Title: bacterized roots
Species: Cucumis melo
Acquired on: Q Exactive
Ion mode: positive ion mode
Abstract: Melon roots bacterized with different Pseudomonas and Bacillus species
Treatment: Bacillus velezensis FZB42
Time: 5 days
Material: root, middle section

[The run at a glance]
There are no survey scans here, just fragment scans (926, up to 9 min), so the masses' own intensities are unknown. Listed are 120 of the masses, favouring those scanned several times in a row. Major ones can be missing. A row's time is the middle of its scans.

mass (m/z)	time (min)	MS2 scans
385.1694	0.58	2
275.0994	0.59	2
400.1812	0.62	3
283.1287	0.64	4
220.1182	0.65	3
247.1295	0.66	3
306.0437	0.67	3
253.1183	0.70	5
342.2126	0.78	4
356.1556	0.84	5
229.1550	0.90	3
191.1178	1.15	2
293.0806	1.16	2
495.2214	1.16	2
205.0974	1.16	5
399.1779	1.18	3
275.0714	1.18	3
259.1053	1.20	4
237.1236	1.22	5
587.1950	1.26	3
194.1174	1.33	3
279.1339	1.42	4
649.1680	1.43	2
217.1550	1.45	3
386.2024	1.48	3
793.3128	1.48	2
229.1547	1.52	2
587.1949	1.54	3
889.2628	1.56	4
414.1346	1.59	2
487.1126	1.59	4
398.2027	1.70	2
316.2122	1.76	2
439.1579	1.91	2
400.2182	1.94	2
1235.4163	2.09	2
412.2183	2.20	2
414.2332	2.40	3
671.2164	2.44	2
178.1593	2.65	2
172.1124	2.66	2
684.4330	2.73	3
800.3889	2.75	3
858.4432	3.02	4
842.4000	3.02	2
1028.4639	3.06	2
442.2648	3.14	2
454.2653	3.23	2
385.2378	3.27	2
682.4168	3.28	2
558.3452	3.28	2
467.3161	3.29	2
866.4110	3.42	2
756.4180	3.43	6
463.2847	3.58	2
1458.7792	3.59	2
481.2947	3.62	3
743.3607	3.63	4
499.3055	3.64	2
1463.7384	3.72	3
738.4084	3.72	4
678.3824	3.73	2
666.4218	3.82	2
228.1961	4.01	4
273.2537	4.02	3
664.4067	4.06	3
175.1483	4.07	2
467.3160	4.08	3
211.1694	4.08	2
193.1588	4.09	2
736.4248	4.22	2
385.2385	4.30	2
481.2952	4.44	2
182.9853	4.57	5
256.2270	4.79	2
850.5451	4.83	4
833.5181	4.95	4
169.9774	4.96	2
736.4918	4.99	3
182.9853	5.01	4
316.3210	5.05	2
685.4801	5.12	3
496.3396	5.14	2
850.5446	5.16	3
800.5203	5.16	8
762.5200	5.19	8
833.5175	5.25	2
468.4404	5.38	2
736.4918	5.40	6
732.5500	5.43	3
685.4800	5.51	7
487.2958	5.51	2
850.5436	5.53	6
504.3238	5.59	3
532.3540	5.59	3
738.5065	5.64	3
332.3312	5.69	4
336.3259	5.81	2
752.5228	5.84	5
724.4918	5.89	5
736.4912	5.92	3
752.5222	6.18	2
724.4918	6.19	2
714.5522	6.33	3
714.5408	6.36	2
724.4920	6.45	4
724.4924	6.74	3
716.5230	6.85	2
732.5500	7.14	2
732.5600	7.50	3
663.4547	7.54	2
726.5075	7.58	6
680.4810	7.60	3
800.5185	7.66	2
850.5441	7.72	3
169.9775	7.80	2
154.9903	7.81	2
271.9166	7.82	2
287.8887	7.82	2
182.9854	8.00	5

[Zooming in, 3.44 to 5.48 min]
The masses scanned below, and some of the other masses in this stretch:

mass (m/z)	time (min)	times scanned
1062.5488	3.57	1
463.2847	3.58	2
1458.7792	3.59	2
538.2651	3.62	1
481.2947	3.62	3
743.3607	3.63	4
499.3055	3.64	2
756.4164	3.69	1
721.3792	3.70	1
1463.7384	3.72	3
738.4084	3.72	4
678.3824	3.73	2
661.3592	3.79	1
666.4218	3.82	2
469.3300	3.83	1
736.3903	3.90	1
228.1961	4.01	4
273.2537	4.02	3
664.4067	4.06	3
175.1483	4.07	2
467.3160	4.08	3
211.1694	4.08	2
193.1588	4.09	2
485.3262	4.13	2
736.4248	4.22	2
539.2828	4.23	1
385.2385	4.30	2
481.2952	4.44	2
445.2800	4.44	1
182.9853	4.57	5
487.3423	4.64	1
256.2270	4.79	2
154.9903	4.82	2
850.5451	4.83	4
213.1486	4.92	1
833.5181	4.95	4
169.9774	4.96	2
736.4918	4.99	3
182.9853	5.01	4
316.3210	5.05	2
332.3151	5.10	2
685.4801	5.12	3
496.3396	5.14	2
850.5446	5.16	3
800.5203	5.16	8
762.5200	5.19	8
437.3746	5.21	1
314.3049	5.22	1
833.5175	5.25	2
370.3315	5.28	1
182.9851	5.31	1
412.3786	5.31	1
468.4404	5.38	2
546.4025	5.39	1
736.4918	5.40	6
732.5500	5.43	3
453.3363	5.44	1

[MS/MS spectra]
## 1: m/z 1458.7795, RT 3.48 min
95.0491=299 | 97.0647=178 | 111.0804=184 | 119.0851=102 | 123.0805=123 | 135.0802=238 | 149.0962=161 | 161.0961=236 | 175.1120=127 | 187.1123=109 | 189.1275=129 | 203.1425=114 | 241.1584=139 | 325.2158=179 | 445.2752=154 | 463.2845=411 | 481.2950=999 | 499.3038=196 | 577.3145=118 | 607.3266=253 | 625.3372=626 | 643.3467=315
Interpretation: [2M+NH4]+ of C38H56O13; a weak lead is Cucurbitacin B 2-O-beta-D-glucoside, CC(=O)OC(C)(C)C=CC(=O)C(C)(O)C1C(O)CC2(C)C3CC=C4C(CC(OC5OC(CO)C(O)C(O)C5O)C(=O)C4(C)C)C3(C)C(=O)CC12C or something close to it. Estimated probability 0.56. Class: Steroids and steroid derivatives. This ion alone may not settle the call.
Peaks: 95.0491 C6H7O+ | 97.0647 C6H9O+ | 111.0804 C7H11O+ | 119.0851 C9H11+ | 123.0805 C8H11O+ | 135.0802 C9H11O+ | 149.0962 C10H13O+ | 161.0961 C11H13O+ | 175.1120 C12H15O+ | 187.1123 C13H15O+ | 189.1275 C13H17O+ | 203.1425 C14H19O+ | 241.1584 C17H21O+ | 325.2158 C22H29O2+ | 445.2752 C30H37O3+ | 463.2845 C30H39O4+ | 481.2950 C30H41O5+ | 499.3038 C30H43O6+

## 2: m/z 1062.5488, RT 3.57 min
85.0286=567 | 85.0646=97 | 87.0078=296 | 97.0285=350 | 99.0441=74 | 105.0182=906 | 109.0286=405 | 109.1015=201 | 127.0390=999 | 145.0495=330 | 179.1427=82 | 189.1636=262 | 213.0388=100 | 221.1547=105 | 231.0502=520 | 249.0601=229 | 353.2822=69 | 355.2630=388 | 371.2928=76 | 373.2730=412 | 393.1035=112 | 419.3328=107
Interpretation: Likely formula C51H80O22 ([M+NH4]+, ion C51H84NO22+). Estimated probability 0.97. Class: Prenol lipids.
Peaks: 85.0286 C4H5O2+ | 85.0646 C5H9O+ | 87.0078 C3H3O3+ | 97.0285 C5H5O2+ | 99.0441 C5H7O2+ | 105.0182 C3H5O4+ | 109.0286 C6H5O2+ | 109.1015 C8H13+ | 127.0390 C6H7O3+ | 145.0495 C6H9O4+ | 179.1427 C12H19O+ | 189.1636 C14H21+ | 213.0388 C9H9O6+ | 231.0502 C9H11O7+ | 249.0601 C9H13O8+ | 355.2630 C24H35O2+ | 373.2730 C24H37O3+ | 393.1035 C15H21O12+

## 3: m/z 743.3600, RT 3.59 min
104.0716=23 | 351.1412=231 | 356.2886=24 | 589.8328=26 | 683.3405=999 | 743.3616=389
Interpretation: Tentative composition C38H56NaO13+. Estimated probability 0.51.
Peaks: 351.1412 C16H24NaO7+ | 683.3405 C36H52NaO11+ loss of C2H4O2 | 743.3616 C38H56NaO13+ precursor

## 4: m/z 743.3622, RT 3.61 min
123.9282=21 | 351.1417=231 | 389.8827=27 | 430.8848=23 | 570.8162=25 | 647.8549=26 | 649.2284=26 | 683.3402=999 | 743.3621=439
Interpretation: [M+Na]+ of C38H56O13; probably Cucurbitacin B 2-O-beta-D-glucoside, CC(=O)OC(C)(C)C=CC(=O)C(C)(O)C1C(O)CC2(C)C3CC=C4C(CC(OC5OC(CO)C(O)C(O)C5O)C(=O)C4(C)C)C3(C)C(=O)CC12C or a near isomer. Estimated probability 0.78. Class: Steroids and steroid derivatives.
Peaks: 351.1417 C16H24NaO7+ | 683.3402 C36H52NaO11+ loss of C2H4O2 | 743.3621 C38H56NaO13+ precursor
Candidates for C38H56O13 [M+Na]+, with the chance of each: Cucurbitacin B 2-O-beta-D-glucoside, CC(=O)OC(C)(C)C=CC(=O)C(C)(O)C1C(O)CC2(C)C3CC=C4C(CC(OC5OC(CO)C(O)C(O)C5O)C(=O)C4(C)C)C3(C)C(=O)CC12C 17% | CC(=O)OC1CC2(C)C3CC=C4C(CC(OC5OC(CO)C(O)C(O)C5O)C(=O)C4(C)C)C3(C)C(=O)CC2(C)C1C(C)(O)C(=O)C=CC(C)(C)O (in silico) 3% | CC(=O)OC(C)(C)C=CC(=O)C(C)(O)C1C(OC2OC(CO)C(O)C(O)C2O)CC2(C)C3CC=C4C(CC(O)C(=O)C4(C)C)C3(C)C(=O)CC12C 3% | not listed 77%

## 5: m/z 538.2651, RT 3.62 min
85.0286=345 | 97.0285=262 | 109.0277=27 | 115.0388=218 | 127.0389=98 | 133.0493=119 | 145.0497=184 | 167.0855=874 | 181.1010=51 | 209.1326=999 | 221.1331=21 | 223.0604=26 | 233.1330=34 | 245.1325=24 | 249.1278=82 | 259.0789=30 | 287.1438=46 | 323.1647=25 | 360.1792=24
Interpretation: Likely formula C27H36O10 ([M+NH4]+, ion C27H40NO10+). Estimated probability 0.91.
Peaks: 85.0286 C4H5O2+ | 97.0285 C5H5O2+ | 115.0388 C5H7O3+ | 127.0389 C6H7O3+ | 133.0493 C5H9O4+ | 145.0497 C6H9O4+ | 167.0855 C13H11+ | 181.1010 C14H13+ | 209.1326 C16H17+ | 249.1278 C18H17O+ | 287.1438 C21H19O+

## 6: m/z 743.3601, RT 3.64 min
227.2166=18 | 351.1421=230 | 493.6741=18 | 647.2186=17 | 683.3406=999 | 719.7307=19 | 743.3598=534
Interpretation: Likely formula C38H56O13 ([M+Na]+, ion C38H56NaO13+). Estimated probability 0.92. Class: Steroids and steroid derivatives.
Peaks: 351.1421 C16H24NaO7+ | 683.3406 C36H52NaO11+ loss of C2H4O2 | 743.3598 C38H56NaO13+ precursor
Candidates for C38H56O13 [M+Na]+, with the chance of each: Cucurbitacin B 2-O-beta-D-glucoside, CC(=O)OC(C)(C)C=CC(=O)C(C)(O)C1C(O)CC2(C)C3CC=C4C(CC(OC5OC(CO)C(O)C(O)C5O)C(=O)C4(C)C)C3(C)C(=O)CC12C 16% | not listed 84%

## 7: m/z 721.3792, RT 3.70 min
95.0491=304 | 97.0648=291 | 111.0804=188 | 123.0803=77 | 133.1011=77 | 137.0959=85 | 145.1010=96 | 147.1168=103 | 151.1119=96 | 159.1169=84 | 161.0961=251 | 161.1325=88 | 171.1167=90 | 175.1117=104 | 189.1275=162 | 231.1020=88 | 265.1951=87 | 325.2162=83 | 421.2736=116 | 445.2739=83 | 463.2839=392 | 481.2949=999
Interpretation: Comes out with scan 4, and together they fit one molecule, C38H56O13, as [M+Na]+ there and [M+H]+ here. Putatively Cucurbitacin B 2-O-beta-D-glucoside (C38H56O13, [M+H]+): CC(=O)OC(C)(C)C=CC(=O)C(C)(O)C1C(O)CC2(C)C3CC=C4C(CC(OC5OC(CO)C(O)C(O)C5O)C(=O)C4(C)C)C3(C)C(=O)CC12C Isomers are not excluded. (Lipids and lipid-like molecules / Steroids and steroid derivatives).
Peaks: 95.0491 C6H7O+ | 97.0648 C6H9O+ | 111.0804 C7H11O+ | 123.0803 C8H11O+ | 133.1011 C10H13+ | 137.0959 C9H13O+ | 145.1010 C11H13+ | 147.1168 C11H15+ | 151.1119 C10H15O+ | 159.1169 C12H15+ | 161.0961 C11H13O+ | 161.1325 C12H17+ | 171.1167 C13H15+ | 175.1117 C12H15O+ | 189.1275 C13H17O+ | 231.1020 C14H15O3+ | 265.1951 C20H25+ | 325.2162 C22H29O2+ | 421.2736 C28H37O3+ | 463.2839 C30H39O4+ | 481.2949 C30H41O5+

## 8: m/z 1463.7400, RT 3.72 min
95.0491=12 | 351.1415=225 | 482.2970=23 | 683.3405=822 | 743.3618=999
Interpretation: Tentative composition C76H112NaO26+. Some main peaks are unassigned, so the spectrum may be mixed.

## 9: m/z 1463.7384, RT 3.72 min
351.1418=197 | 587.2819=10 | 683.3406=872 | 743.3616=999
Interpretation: Tentative composition C76H112NaO26+. Some main peaks are unassigned, so the spectrum may be mixed.

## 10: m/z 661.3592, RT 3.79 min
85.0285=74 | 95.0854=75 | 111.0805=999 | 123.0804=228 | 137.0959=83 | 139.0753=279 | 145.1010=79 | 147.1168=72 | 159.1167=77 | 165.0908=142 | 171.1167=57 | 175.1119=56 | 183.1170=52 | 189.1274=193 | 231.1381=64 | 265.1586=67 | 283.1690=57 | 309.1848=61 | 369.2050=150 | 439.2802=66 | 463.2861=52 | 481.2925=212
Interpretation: Composition C36H53O11+; not identified further. Estimated probability 1.00. Class: Steroids and steroid derivatives.
Peaks: 85.0285 C4H5O2+ | 95.0854 C7H11+ | 111.0805 C7H11O+ | 123.0804 C8H11O+ | 137.0959 C9H13O+ | 139.0753 C8H11O2+ | 145.1010 C11H13+ | 147.1168 C11H15+ | 159.1167 C12H15+ | 165.0908 C10H13O2+ | 171.1167 C13H15+ | 175.1119 C12H15O+ | 183.1170 C14H15+ | 189.1274 C13H17O+ | 231.1381 C15H19O2+ | 265.1586 C19H21O+ | 283.1690 C19H23O2+ | 309.1848 C21H25O2+ | 369.2050 C23H29O4+

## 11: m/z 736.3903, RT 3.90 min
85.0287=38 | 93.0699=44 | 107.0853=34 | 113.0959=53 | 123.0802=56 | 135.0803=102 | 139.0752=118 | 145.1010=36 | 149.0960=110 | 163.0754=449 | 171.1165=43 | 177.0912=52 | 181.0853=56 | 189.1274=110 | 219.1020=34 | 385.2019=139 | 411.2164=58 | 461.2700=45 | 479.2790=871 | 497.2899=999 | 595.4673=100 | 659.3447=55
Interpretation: Likely formula C38H54O13 ([M+NH4]+, ion C38H58NO13+). Estimated probability 1.00. Class: Steroids and steroid derivatives.
Peaks: 93.0699 C7H9+ | 113.0959 C7H13O+ | 123.0802 C8H11O+ | 135.0803 C9H11O+ | 139.0752 C8H11O2+ | 149.0960 C10H13O+ | 163.0754 C10H11O2+ | 171.1165 C13H15+ | 177.0912 C11H13O2+ | 181.0853 C10H13O3+ | 189.1274 C13H17O+ | 385.2019 C23H29O5+ | 411.2164 C25H31O5+ | 479.2790 C30H39O5+ | 497.2899 C30H41O6+ | 659.3447 C36H51O11+ loss of C2H7NO2

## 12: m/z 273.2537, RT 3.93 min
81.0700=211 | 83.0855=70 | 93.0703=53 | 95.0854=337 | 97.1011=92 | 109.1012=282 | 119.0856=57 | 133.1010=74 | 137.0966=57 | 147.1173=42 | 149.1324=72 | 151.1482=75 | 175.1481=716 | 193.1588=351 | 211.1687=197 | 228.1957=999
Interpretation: Tentative formulas, best first: C15H33N2O2+, score 0.33. Losses from the precursor: C2H7N to 228.1957. By mass alone: 151.1482 C11H19+, 109.1012 C8H13+, 97.1011 C7H13+, 95.0854 C7H11+, 83.0855 C6H11+, 81.0700 C6H9+.

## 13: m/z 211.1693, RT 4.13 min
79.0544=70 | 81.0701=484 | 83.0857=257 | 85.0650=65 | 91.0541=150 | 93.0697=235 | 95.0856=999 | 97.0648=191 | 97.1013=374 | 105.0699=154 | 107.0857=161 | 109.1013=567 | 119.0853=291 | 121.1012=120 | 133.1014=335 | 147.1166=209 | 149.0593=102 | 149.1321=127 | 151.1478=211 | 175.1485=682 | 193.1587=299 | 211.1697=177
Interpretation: Composition C13H23O2+; not identified further. Estimated probability 1.00.
Peaks: 79.0544 C6H7+ loss of C7H16O2 | 81.0701 C6H9+ loss of C7H14O2 | 83.0857 C6H11+ loss of C7H12O2 | 85.0650 C5H9O+ loss of C8H14O | 91.0541 C7H7+ | 93.0697 C7H9+ loss of C6H14O2 | 95.0856 C7H11+ loss of C6H12O2 | 97.0648 C6H9O+ loss of C7H14O | 97.1013 C7H13+ loss of C6H10O2 | 105.0699 C8H9+ | 107.0857 C8H11+ loss of C5H12O2 | 109.1013 C8H13+ loss of C5H10O2 | 121.1012 C9H13+ loss of C4H10O2 | 133.1014 C10H13+ | 147.1166 C11H15+ | 149.1321 C11H17+ loss of C2H6O2 | 151.1478 C11H19+ loss of C2H4O2 | 175.1485 C13H19+ loss of 2 H2O | 193.1587 C13H21O+ loss of H2O | 211.1697 C13H23O2+ precursor

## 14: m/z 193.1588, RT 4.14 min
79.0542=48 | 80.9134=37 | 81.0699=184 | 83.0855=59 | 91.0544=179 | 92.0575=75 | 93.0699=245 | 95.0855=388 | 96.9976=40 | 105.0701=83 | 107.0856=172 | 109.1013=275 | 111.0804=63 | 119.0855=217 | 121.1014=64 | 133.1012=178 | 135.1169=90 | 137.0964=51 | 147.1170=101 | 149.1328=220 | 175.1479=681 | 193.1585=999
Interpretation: Composition C13H21O+; not identified further. May be an in-source fragment. Estimated probability 1.00.
Peaks: 79.0542 C6H7+ loss of C7H14O | 81.0699 C6H9+ loss of C7H12O | 83.0855 C6H11+ loss of C7H10O | 91.0544 C7H7+ loss of C6H14O | 93.0699 C7H9+ loss of C6H12O | 95.0855 C7H11+ loss of C6H10O | 105.0701 C8H9+ loss of C5H12O | 107.0856 C8H11+ loss of C5H10O | 109.1013 C8H13+ loss of C5H8O | 111.0804 C7H11O+ loss of C6H10 | 119.0855 C9H11+ loss of C4H10O | 121.1014 C9H13+ loss of C4H8O | 133.1012 C10H13+ loss of C3H8O | 135.1169 C10H15+ loss of C3H6O | 137.0964 C9H13O+ loss of C4H8 | 147.1170 C11H15+ loss of C2H6O | 149.1328 C11H17+ loss of C2H4O | 175.1479 C13H19+ loss of H2O | 193.1585 C13H21O+ precursor

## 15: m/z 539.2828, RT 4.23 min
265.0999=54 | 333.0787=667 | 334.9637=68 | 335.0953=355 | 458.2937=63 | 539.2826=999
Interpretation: Likely formula C26H44O10 ([M+Na]+, ion C26H44NaO10+). Estimated probability 0.97. Class: Prenol lipids.
Peaks: 333.0787 C11H18NaO10+ | 335.0953 C11H20NaO10+ | 539.2826 C26H44NaO10+ precursor
Candidates for C26H44O10 [M+Na]+, with the chance of each: C=CC(C)(CCC=C(C)CCC=C(C)C)OC1OC(COC2OCC(O)C(O)C2O)C(O)C(O)C1O (in silico) 13% | CC1CCC(C(C)(C)OC2OC(COC3OCC(O)C(O)C3O)C(O)C(O)C2O)CC2=C1CCC2C 11% | not listed 76%

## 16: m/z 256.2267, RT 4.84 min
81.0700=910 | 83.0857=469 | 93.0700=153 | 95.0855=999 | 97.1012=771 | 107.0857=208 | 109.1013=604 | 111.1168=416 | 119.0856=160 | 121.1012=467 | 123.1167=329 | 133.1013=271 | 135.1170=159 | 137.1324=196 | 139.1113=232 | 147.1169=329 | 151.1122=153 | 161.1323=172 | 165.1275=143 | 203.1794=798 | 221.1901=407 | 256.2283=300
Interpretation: Composition C15H30NO2+; not identified further. Estimated probability 0.99.
Peaks: 81.0700 C6H9+ loss of C9H21NO2 | 83.0857 C6H11+ loss of C9H19NO2 | 93.0700 C7H9+ | 95.0855 C7H11+ loss of C8H19NO2 | 97.1012 C7H13+ loss of C8H17NO2 | 107.0857 C8H11+ | 109.1013 C8H13+ loss of C7H17NO2 | 111.1168 C8H15+ loss of C7H15NO2 | 119.0856 C9H11+ | 121.1012 C9H13+ | 123.1167 C9H15+ loss of C6H15NO2 | 133.1013 C10H13+ | 135.1170 C10H15+ | 137.1324 C10H17+ loss of C5H13NO2 | 139.1113 C9H15O+ loss of C6H15NO | 161.1323 C12H17+ | 203.1794 C15H23+ loss of 2 H2O + NH3 | 221.1901 C15H25O+ loss of H2O + NH3 | 256.2283 C15H30NO2+ precursor

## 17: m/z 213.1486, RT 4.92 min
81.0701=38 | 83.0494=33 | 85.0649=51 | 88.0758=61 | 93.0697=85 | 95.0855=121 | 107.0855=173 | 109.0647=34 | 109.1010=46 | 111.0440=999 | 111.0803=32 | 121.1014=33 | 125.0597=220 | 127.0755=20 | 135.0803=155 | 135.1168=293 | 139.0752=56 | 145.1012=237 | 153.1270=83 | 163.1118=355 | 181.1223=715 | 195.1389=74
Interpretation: Composition C12H21O3+; not identified further. Estimated probability 1.00.
Peaks: 85.0649 C5H9O+ loss of C7H12O2 | 93.0697 C7H9+ loss of C5H12O3 | 95.0855 C7H11+ loss of C5H10O3 | 107.0855 C8H11+ loss of C4H10O3 | 109.1010 C8H13+ loss of C4H8O3 | 111.0440 C6H7O2+ loss of C6H14O | 125.0597 C7H9O2+ loss of C5H12O | 135.0803 C9H11O+ | 135.1168 C10H15+ loss of C2H6O3 | 139.0752 C8H11O2+ loss of C4H10O | 145.1012 C11H13+ | 153.1270 C10H17O+ loss of C2H4O2 | 163.1118 C11H15O+ | 181.1223 C11H17O2+ loss of CH4O | 195.1389 C12H19O2+ loss of H2O

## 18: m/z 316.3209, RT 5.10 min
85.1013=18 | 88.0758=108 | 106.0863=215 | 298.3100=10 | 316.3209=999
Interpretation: Composition C19H42NO2+; not identified further. Estimated probability 1.00.
Peaks: 85.1013 C6H13+ | 298.3100 C19H40NO+ loss of H2O | 316.3209 C19H42NO2+ precursor

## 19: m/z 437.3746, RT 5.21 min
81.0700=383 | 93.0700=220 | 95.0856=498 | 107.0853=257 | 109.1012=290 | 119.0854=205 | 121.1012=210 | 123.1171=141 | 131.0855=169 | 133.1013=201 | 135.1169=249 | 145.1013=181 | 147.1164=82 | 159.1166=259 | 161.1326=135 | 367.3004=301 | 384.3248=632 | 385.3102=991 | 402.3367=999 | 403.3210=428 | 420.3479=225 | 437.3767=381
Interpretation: Best formula C26H48N2O3 as [M+H]+; not identified further.
Peaks: 81.0700 C6H9+ | 93.0700 C7H9+ | 95.0856 C7H11+ | 107.0853 C8H11+ | 109.1012 C8H13+ | 119.0854 C9H11+ | 121.1012 C9H13+ | 123.1171 C9H15+ | 131.0855 C10H11+ | 133.1013 C10H13+ | 135.1169 C10H15+ | 145.1013 C11H13+ | 147.1164 C11H15+ | 159.1166 C12H15+ | 161.1326 C12H17+ | 384.3248 C26H42NO+ loss of 2 H2O + NH3 | 402.3367 C26H44NO2+ loss of H2O + NH3 | 420.3479 C26H46NO3+ loss of NH3 | 437.3767 C26H49N2O3+ precursor

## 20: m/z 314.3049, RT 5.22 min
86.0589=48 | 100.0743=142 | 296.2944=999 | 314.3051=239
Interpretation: Likely formula C19H39NO2 ([M+H]+, ion C19H40NO2+). Estimated probability 0.90.
Peaks: 296.2944 C19H38NO+ loss of H2O | 314.3051 C19H40NO2+ precursor

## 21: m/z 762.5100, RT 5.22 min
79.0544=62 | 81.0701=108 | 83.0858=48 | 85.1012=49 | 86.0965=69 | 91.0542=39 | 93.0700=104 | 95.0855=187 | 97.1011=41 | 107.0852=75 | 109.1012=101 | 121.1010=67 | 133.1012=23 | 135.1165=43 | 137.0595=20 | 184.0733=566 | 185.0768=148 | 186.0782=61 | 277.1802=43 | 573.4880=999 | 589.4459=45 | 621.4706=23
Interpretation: Level 4: C43H73NO8P+.
Peaks: 79.0544 C6H7+ | 81.0701 C6H9+ | 83.0858 C6H11+ | 85.1012 C6H13+ | 86.0965 C5H12N+ | 93.0700 C7H9+ | 95.0855 C7H11+ | 97.1011 C7H13+ | 107.0852 C8H11+ | 109.1012 C8H13+ | 121.1010 C9H13+ | 135.1165 C10H15+ | 184.0733 C5H15NO4P+ | 277.1802 C17H25O3+ | 573.4880 C37H65O4+ loss of C6H8NO4P

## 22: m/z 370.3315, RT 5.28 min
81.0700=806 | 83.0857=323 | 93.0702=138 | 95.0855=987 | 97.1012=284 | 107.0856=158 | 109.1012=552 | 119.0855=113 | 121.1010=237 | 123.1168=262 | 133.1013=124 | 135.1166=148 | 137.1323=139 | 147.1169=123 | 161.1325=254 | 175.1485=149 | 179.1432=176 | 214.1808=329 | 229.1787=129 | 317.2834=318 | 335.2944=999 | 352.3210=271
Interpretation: Composition C22H44NO3+; not identified further. Estimated probability 0.99.
Peaks: 81.0700 C6H9+ | 83.0857 C6H11+ | 93.0702 C7H9+ | 95.0855 C7H11+ | 97.1012 C7H13+ | 107.0856 C8H11+ | 109.1012 C8H13+ | 119.0855 C9H11+ | 121.1010 C9H13+ | 123.1168 C9H15+ | 133.1013 C10H13+ | 135.1166 C10H15+ | 137.1323 C10H17+ | 147.1169 C11H15+ | 161.1325 C12H17+ | 175.1485 C13H19+ | 179.1432 C12H19O+ | 214.1808 C12H24NO2+ loss of C10H20O | 317.2834 C22H37O+ loss of 2 H2O + NH3 | 335.2944 C22H39O2+ loss of H2O + NH3 | 352.3210 C22H42NO2+ loss of H2O

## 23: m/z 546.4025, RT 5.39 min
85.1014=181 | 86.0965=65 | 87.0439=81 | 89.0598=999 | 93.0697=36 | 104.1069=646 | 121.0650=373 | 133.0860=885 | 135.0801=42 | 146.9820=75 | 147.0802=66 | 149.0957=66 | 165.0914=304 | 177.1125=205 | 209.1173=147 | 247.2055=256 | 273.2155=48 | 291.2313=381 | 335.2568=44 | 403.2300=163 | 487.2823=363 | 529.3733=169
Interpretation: Composition C29H56NO8+; not identified further. Estimated probability 1.00. Class: Phenol ethers.
Peaks: 85.1014 C6H13+ | 87.0439 C4H7O2+ | 121.0650 C8H9O+ | 135.0801 C9H11O+ | 147.0802 C10H11O+ | 149.0957 C10H13O+ | 165.0914 C10H13O2+ | 209.1173 C12H17O3+ | 247.2055 C17H27O+ | 291.2313 C19H31O2+ | 529.3733 C29H53O8+ loss of NH3

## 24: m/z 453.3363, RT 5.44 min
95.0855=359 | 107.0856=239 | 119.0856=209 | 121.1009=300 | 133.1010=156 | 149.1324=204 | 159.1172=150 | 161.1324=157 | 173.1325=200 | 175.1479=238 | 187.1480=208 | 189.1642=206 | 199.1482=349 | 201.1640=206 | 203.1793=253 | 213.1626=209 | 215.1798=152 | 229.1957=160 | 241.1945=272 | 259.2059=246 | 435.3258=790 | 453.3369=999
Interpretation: Composition C30H45O3+; not identified further. Estimated probability 1.00.
Peaks: 95.0855 C7H11+ | 107.0856 C8H11+ | 119.0856 C9H11+ | 121.1009 C9H13+ | 133.1010 C10H13+ | 149.1324 C11H17+ | 159.1172 C12H15+ | 161.1324 C12H17+ | 173.1325 C13H17+ | 175.1479 C13H19+ | 187.1480 C14H19+ | 189.1642 C14H21+ | 199.1482 C15H19+ | 201.1640 C15H21+ | 203.1793 C15H23+ | 215.1798 C16H23+ | 229.1957 C17H25+ | 241.1945 C18H25+ | 259.2059 C18H27O+ loss of C12H18O2 | 435.3258 C30H43O2+ loss of H2O | 453.3369 C30H45O3+ precursor

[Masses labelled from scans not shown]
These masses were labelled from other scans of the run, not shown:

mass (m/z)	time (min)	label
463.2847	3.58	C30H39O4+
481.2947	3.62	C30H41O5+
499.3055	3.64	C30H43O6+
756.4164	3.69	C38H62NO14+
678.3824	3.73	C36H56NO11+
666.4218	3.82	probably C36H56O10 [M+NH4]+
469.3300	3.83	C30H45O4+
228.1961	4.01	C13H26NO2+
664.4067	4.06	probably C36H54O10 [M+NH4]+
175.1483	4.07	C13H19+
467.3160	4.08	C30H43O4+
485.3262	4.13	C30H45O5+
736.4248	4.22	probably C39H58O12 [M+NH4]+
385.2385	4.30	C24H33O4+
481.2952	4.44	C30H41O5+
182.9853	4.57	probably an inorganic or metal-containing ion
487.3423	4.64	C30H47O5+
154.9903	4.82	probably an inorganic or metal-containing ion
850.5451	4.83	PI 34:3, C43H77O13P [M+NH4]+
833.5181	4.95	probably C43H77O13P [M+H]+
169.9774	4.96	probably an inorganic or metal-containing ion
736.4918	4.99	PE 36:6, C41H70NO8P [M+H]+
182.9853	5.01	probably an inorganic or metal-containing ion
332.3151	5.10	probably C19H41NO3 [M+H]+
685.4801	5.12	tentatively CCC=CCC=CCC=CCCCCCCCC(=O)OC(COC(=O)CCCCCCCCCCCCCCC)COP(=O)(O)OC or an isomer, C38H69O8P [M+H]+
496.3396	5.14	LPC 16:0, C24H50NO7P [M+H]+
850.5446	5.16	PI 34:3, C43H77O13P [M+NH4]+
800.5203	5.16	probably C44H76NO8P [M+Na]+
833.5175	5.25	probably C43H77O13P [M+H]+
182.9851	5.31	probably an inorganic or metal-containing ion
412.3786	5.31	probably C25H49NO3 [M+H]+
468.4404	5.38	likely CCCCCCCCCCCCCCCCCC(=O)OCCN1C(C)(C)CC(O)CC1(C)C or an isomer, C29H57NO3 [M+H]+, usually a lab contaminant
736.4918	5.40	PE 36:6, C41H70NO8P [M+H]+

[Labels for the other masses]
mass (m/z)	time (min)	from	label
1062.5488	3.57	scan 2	probably C51H80O22 [M+NH4]+
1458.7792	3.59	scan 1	tentatively Cucurbitacin B 2-O-beta-D-glucoside or an isomer, C38H56O13 [2M+NH4]+
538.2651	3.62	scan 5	probably C27H36O10 [M+NH4]+
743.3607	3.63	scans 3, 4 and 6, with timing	probably [M+Na]+ of the molecule that gives 721.3792 (putatively Cucurbitacin B 2-O-beta-D-glucoside or an isomer)
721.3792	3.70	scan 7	putatively Cucurbitacin B 2-O-beta-D-glucoside or an isomer, C38H56O13 [M+H]+
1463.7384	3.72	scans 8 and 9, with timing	probably [2M+Na]+ of the molecule that gives 721.3792 (putatively Cucurbitacin B 2-O-beta-D-glucoside or an isomer)
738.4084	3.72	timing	probably [M+NH4]+ of the molecule that gives 721.3792 (putatively Cucurbitacin B 2-O-beta-D-glucoside or an isomer)
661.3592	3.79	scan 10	C36H53O11+
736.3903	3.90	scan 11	probably C38H54O13 [M+NH4]+
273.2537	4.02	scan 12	not assigned
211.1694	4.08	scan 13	C13H23O2+
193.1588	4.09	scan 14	C13H21O+
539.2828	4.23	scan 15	probably C26H44O10 [M+Na]+
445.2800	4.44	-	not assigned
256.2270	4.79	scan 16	C15H30NO2+
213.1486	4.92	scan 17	C12H21O3+
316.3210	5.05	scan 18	C19H42NO2+
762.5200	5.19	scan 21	C43H73NO8P+
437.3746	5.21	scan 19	probably C26H48N2O3 [M+H]+
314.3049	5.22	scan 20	probably C19H39NO2 [M+H]+
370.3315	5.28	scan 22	C22H44NO3+
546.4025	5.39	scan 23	C29H56NO8+
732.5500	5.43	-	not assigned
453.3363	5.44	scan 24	C30H45O3+

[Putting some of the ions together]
- At 3.70 min, 4 masses probably come from one molecule, putatively Cucurbitacin B 2-O-beta-D-glucoside or an isomer (C38H56O13): 721.3792 [M+H]+, 743.3607 [M+Na]+, 738.4084 [M+NH4]+ and 1463.7384 [2M+Na]+.